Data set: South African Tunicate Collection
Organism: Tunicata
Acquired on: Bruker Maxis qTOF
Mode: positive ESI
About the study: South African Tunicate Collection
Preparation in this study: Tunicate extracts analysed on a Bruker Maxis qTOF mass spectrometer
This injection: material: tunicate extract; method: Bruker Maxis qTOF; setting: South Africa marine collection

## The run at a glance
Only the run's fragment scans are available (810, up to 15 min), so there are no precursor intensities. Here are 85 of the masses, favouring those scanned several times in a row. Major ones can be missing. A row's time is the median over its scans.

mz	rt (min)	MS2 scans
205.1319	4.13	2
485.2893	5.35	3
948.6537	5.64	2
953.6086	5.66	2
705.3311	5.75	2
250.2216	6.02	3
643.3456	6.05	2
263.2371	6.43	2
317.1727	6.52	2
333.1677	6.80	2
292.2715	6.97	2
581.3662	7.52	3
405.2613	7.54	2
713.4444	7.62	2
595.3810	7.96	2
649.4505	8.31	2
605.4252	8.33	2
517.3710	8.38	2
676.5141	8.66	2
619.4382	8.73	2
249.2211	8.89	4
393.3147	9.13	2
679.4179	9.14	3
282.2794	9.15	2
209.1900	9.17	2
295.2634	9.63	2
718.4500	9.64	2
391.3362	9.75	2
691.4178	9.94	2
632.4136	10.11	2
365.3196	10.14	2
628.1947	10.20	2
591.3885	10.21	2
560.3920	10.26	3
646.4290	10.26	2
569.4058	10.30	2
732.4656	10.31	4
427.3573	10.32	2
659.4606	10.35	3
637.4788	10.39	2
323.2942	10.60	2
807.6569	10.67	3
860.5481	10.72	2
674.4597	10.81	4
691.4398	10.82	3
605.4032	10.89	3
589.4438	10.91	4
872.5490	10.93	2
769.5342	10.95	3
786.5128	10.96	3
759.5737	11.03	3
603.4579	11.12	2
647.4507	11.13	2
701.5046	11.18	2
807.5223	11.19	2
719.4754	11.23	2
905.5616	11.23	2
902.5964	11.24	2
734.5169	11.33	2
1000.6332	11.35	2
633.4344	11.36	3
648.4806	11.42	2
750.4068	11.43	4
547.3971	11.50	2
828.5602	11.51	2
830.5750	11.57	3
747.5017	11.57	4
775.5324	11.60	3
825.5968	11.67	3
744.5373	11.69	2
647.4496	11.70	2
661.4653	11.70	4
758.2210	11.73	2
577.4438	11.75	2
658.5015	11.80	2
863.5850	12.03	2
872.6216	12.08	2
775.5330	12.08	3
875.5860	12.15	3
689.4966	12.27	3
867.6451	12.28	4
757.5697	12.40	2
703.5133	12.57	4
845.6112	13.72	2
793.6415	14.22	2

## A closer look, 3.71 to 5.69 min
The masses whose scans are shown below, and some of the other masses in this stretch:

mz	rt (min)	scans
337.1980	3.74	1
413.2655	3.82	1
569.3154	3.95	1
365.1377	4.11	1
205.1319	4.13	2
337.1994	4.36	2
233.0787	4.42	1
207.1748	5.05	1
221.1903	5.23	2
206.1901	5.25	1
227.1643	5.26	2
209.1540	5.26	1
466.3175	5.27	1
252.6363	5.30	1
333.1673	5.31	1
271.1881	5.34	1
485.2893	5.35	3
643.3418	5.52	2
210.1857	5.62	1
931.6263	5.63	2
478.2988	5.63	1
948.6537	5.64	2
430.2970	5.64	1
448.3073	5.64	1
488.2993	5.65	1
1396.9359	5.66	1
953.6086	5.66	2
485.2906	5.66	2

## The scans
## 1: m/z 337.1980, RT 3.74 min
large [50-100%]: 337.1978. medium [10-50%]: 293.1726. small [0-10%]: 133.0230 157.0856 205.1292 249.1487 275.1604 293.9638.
[M+H]+ of C15H24N6O3, probably C1CN(c2nc(N3CCOCC3)nc(N3CCOCC3)n2)CCO1. Estimated probability 0.72.
Ranked candidates for C15H24N6O3 [M+H]+: C1CN(c2nc(N3CCOCC3)nc(N3CCOCC3)n2)CCO1: 0.72 | something else: 0.28
Peak formulas, by exact mass: m/z 337.1978 precursor | m/z 293.1726 C13H21N6O2+ | m/z 275.1604 C13H19N6O+ | m/z 205.1292 C7H17N4O3+ | m/z 157.0856 C8H13O3+

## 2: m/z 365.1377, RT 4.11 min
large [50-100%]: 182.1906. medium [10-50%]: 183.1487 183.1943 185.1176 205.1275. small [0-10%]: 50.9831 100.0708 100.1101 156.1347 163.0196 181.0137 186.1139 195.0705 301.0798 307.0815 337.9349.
Ranked ion formulas (unconfirmed): C14H25N2O7S+, score 0.08.

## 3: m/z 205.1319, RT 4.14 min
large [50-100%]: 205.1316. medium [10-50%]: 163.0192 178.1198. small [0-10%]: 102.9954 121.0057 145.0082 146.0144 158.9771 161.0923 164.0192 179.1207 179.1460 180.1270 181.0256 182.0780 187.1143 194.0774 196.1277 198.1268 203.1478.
Tentative composition C10H18N2NaO+. A better scan would help confirm this. Estimated probability 0.82.
Peak formulas, by exact mass: m/z 205.1316 precursor | m/z 178.1198 C9H17NNaO+

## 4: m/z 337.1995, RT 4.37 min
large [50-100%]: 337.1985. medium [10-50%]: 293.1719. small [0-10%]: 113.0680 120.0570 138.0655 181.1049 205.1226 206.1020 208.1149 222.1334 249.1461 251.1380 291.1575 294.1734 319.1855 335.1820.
[M+H]+ of C15H24N6O3, probably C1CN(c2nc(N3CCOCC3)nc(N3CCOCC3)n2)CCO1. Estimated probability 0.73. Class: Triazines.
Ranked candidates for C15H24N6O3 [M+H]+: C1CN(c2nc(N3CCOCC3)nc(N3CCOCC3)n2)CCO1: 0.73 | 4-(3,5-dimorpholin-4-yl-1,2,4-triazin-6-yl)morpholine, C1CN(c2nnc(N3CCOCC3)c(N3CCOCC3)n2)CCO1: 0.04 | something else: 0.23
Peak formulas, by exact mass: m/z 337.1985 precursor | m/z 293.1719 C13H21N6O2+ | m/z 249.1461 C11H17N6O+ | m/z 138.0655 C6H8N3O+

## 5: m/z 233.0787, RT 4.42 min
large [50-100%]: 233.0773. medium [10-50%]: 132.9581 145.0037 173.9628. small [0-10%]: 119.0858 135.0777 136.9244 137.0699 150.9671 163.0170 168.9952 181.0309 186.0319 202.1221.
Ion formula C11H14NaO4+; adduct and structure open. Another ion of the same compound would help confirm this.

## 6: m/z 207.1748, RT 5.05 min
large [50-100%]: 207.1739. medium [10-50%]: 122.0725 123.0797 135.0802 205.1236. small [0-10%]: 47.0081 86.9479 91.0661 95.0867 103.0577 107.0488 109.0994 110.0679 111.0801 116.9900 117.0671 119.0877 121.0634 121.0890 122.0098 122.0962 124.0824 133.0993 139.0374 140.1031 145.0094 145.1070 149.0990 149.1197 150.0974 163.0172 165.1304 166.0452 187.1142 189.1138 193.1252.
C14H23O+; most likely C14H22O as [M+H]+. No structure assigned.

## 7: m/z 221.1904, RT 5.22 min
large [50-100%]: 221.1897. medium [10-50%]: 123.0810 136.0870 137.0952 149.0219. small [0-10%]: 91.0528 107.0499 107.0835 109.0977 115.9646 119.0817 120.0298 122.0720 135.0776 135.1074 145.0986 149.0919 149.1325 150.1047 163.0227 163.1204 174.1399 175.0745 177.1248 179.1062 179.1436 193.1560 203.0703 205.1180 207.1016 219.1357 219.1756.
C15H25O+; most likely C15H24O as [M+H]+. No structure assigned.

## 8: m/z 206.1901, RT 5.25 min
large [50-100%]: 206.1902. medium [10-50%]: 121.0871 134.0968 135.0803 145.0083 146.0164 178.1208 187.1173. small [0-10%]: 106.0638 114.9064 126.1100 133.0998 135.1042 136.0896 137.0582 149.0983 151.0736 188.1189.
Tentative composition C14H24N+.

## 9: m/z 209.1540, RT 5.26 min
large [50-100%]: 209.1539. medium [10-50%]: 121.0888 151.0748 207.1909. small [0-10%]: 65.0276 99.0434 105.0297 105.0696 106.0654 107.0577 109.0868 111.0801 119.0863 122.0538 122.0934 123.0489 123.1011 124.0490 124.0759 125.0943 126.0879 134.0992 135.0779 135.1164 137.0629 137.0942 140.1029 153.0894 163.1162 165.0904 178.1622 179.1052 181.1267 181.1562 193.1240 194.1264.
Tentative composition C13H21O2+.

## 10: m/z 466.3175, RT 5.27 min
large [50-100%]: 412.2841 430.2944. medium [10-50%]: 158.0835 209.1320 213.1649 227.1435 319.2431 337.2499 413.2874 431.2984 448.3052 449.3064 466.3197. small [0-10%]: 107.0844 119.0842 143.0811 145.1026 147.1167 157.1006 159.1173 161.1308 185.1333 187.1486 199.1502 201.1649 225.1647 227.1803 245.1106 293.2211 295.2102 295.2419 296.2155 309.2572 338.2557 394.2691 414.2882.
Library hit: glycocholic acid; C26H43NO6; [M+H]+; CC(CCC(O)=NCC(=O)O)C1CCC2C3C(O)CC4CC(O)CCC4(C)C3CC(O)C12C. Isomers are not excluded. Belongs to Lipids and lipid-like molecules / Steroids and steroid derivatives.
Peak formulas, by exact mass: m/z 466.3197 precursor | m/z 448.3052 C26H42NO5+ | m/z 430.2944 C26H40NO4+ | m/z 412.2841 C26H38NO3+ | m/z 319.2431 C24H31+ | m/z 295.2102 C14H31O6+ | m/z 227.1803 C17H23+ | m/z 227.1435 C16H19O+ | m/z 225.1647 C17H21+ | m/z 213.1649 C16H21+ | m/z 209.1320 C16H17+ | m/z 201.1649 C15H21+ | m/z 187.1486 C14H19+ | m/z 185.1333 C14H17+ | m/z 159.1173 C12H15+ | m/z 157.1006 C12H13+

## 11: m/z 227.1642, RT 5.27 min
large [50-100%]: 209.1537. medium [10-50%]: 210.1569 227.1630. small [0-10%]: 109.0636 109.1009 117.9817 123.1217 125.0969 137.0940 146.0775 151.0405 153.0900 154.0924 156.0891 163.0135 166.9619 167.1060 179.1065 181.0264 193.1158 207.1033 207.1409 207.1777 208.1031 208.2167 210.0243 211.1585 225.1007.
Tentative composition C13H23O3+. A better scan would help confirm this. Estimated probability 0.88.
Peak formulas, by exact mass: m/z 227.1630 precursor | m/z 209.1537 C13H21O2+ | m/z 125.0969 C8H13O+

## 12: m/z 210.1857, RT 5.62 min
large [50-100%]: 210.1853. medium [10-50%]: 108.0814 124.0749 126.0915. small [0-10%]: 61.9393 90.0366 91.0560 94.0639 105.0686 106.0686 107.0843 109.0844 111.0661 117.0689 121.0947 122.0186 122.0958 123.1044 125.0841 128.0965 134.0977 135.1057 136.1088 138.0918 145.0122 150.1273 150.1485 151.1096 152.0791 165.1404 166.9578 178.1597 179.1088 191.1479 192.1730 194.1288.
Tentative composition C13H24NO+. Estimated probability 0.86.
Peak formulas, by exact mass: m/z 210.1853 precursor | m/z 178.1597 C12H20N+ | m/z 150.1273 C10H16N+ | m/z 138.0918 C8H12NO+ | m/z 126.0915 C7H12NO+ | m/z 124.0749 C7H10NO+ | m/z 122.0958 C8H12N+ | m/z 108.0814 C7H10N+

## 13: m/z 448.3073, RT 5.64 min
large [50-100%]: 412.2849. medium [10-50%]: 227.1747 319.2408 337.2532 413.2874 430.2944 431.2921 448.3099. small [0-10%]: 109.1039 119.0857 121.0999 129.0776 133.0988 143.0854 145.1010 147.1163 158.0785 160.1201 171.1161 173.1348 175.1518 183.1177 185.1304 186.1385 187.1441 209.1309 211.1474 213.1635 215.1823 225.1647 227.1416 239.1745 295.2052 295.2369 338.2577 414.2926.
Ion formula C26H42NO5+; adduct and structure open. Estimated probability 1.00.
Peak formulas, by exact mass: m/z 448.3099 precursor | m/z 430.2944 C26H40NO4+ | m/z 412.2849 C26H38NO3+ | m/z 337.2532 C24H33O+ | m/z 319.2408 C24H31+ | m/z 227.1416 C16H19O+ | m/z 225.1647 C17H21+ | m/z 213.1635 C16H21+ | m/z 211.1474 C16H19+ | m/z 183.1177 C14H15+ | m/z 171.1161 C13H15+ | m/z 147.1163 C11H15+ | m/z 145.1010 C11H13+ | m/z 143.0854 C11H11+ | m/z 119.0857 C9H11+

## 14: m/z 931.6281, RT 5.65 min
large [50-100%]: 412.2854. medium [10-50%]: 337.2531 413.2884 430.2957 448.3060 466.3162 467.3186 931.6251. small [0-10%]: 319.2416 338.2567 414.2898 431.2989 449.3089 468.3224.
Ion formula C52H87N2O12+; adduct and structure open. Estimated probability 1.00.
Peak formulas, by exact mass: m/z 931.6251 precursor | m/z 466.3162 C26H44NO6+ | m/z 448.3060 C26H42NO5+ | m/z 430.2957 C26H40NO4+ | m/z 412.2854 C26H38NO3+ | m/z 337.2531 C24H33O+ | m/z 319.2416 C24H31+

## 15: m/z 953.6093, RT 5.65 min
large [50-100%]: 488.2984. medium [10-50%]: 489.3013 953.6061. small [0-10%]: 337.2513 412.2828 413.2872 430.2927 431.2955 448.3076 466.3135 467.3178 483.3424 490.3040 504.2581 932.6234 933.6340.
Ion formula C52H86N2NaO12+; adduct and structure open. Estimated probability 1.00. Class: Steroids and steroid derivatives.

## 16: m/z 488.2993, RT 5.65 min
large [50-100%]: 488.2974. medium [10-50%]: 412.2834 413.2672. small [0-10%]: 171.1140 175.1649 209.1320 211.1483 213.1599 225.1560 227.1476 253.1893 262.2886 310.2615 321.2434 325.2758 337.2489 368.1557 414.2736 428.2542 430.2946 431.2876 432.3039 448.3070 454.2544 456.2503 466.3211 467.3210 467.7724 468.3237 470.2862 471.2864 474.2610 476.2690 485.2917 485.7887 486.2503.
Tentatively glycocholic acid, CC(CCC(=O)NCC(=O)O)C1CCC2C3C(O)CC4CC(O)CCC4(C)C3CC(O)C12C or a related isomer (C26H43NO6, [M+Na]+). Estimated probability 0.63. Class: Steroids and steroid derivatives.
Peak formulas, by exact mass: m/z 488.2974 precursor | m/z 470.2862 C26H41NNaO5+ | m/z 413.2672 C24H38NaO4+ | m/z 337.2489 C22H34NaO+ | m/z 325.2758 C20H37O3+ | m/z 321.2434 C20H33O3+ | m/z 211.1483 C16H19+

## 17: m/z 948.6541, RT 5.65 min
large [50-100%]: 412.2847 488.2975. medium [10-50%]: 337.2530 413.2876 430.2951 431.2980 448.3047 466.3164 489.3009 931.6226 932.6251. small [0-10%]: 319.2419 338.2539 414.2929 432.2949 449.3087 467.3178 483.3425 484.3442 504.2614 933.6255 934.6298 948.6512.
Appears at about the same time as scan 16, and together they fit one molecule, C26H43NO6, as [M+Na]+ there and [2M+NH4]+ here. Tentatively glycocholic acid, CC(CCC(=O)NCC(=O)O)C1CCC2C3C(O)CC4CC(O)CCC4(C)C3CC(O)C12C or a related isomer (C26H43NO6, [2M+NH4]+). Estimated probability 0.51. Class: Steroids and steroid derivatives. Another ion of the same compound would help confirm this.
Peak formulas, by exact mass: m/z 948.6512 precursor | m/z 932.6251 C51H86N3O12+ | m/z 931.6226 C52H87N2O12+ | m/z 483.3425 C26H47N2O6+ | m/z 337.2530 C24H33O+

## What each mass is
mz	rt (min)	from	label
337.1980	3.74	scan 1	likely C1CN(c2nc(N3CCOCC3)nc(N3CCOCC3)n2)CCO1, C15H24N6O3 [M+H]+, usually a lab contaminant
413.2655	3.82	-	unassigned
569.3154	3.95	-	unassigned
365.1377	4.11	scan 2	unassigned
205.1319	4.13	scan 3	tentatively C10H18N2NaO+
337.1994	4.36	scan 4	likely C1CN(c2nc(N3CCOCC3)nc(N3CCOCC3)n2)CCO1, C15H24N6O3 [M+H]+, usually a lab contaminant
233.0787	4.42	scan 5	probably C11H14NaO4+
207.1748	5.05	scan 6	probably C14H22O [M+H]+
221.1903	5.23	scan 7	probably C15H24O [M+H]+
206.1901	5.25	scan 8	tentatively C14H24N+
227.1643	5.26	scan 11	tentatively C13H23O3+
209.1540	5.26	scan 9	tentatively C13H21O2+
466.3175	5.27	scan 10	putatively glycocholic acid, C26H43NO6 [M+H]+
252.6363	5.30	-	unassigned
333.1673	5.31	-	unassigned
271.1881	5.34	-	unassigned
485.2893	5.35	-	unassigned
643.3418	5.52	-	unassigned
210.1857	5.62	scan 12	tentatively C13H24NO+
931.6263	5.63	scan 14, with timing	probably [2M+H]+ of the molecule that gives 488.2993 (tentatively glycocholic acid or an isomer)
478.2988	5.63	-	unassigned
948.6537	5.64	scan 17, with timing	probably [2M+NH4]+ of the molecule that gives 488.2993 (tentatively glycocholic acid or an isomer)
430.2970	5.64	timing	probably [M+H-2H2O]+ of the molecule that gives 488.2993 (tentatively glycocholic acid or an isomer)
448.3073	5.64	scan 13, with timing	probably [M+H-H2O]+ of the molecule that gives 488.2993 (tentatively glycocholic acid or an isomer)
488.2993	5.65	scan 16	tentatively glycocholic acid or an isomer, C26H43NO6 [M+Na]+
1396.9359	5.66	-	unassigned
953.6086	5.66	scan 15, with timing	probably [2M+Na]+ of the molecule that gives 488.2993 (tentatively glycocholic acid or an isomer)
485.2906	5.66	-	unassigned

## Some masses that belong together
- At 5.65 min, 6 masses probably come from one molecule, tentatively glycocholic acid or an isomer (C26H43NO6): 488.2993 [M+Na]+, 448.3073 [M+H-H2O]+, 430.2970 [M+H-2H2O]+, 931.6263 [2M+H]+, 953.6086 [2M+Na]+ and 948.6537 [2M+NH4]+.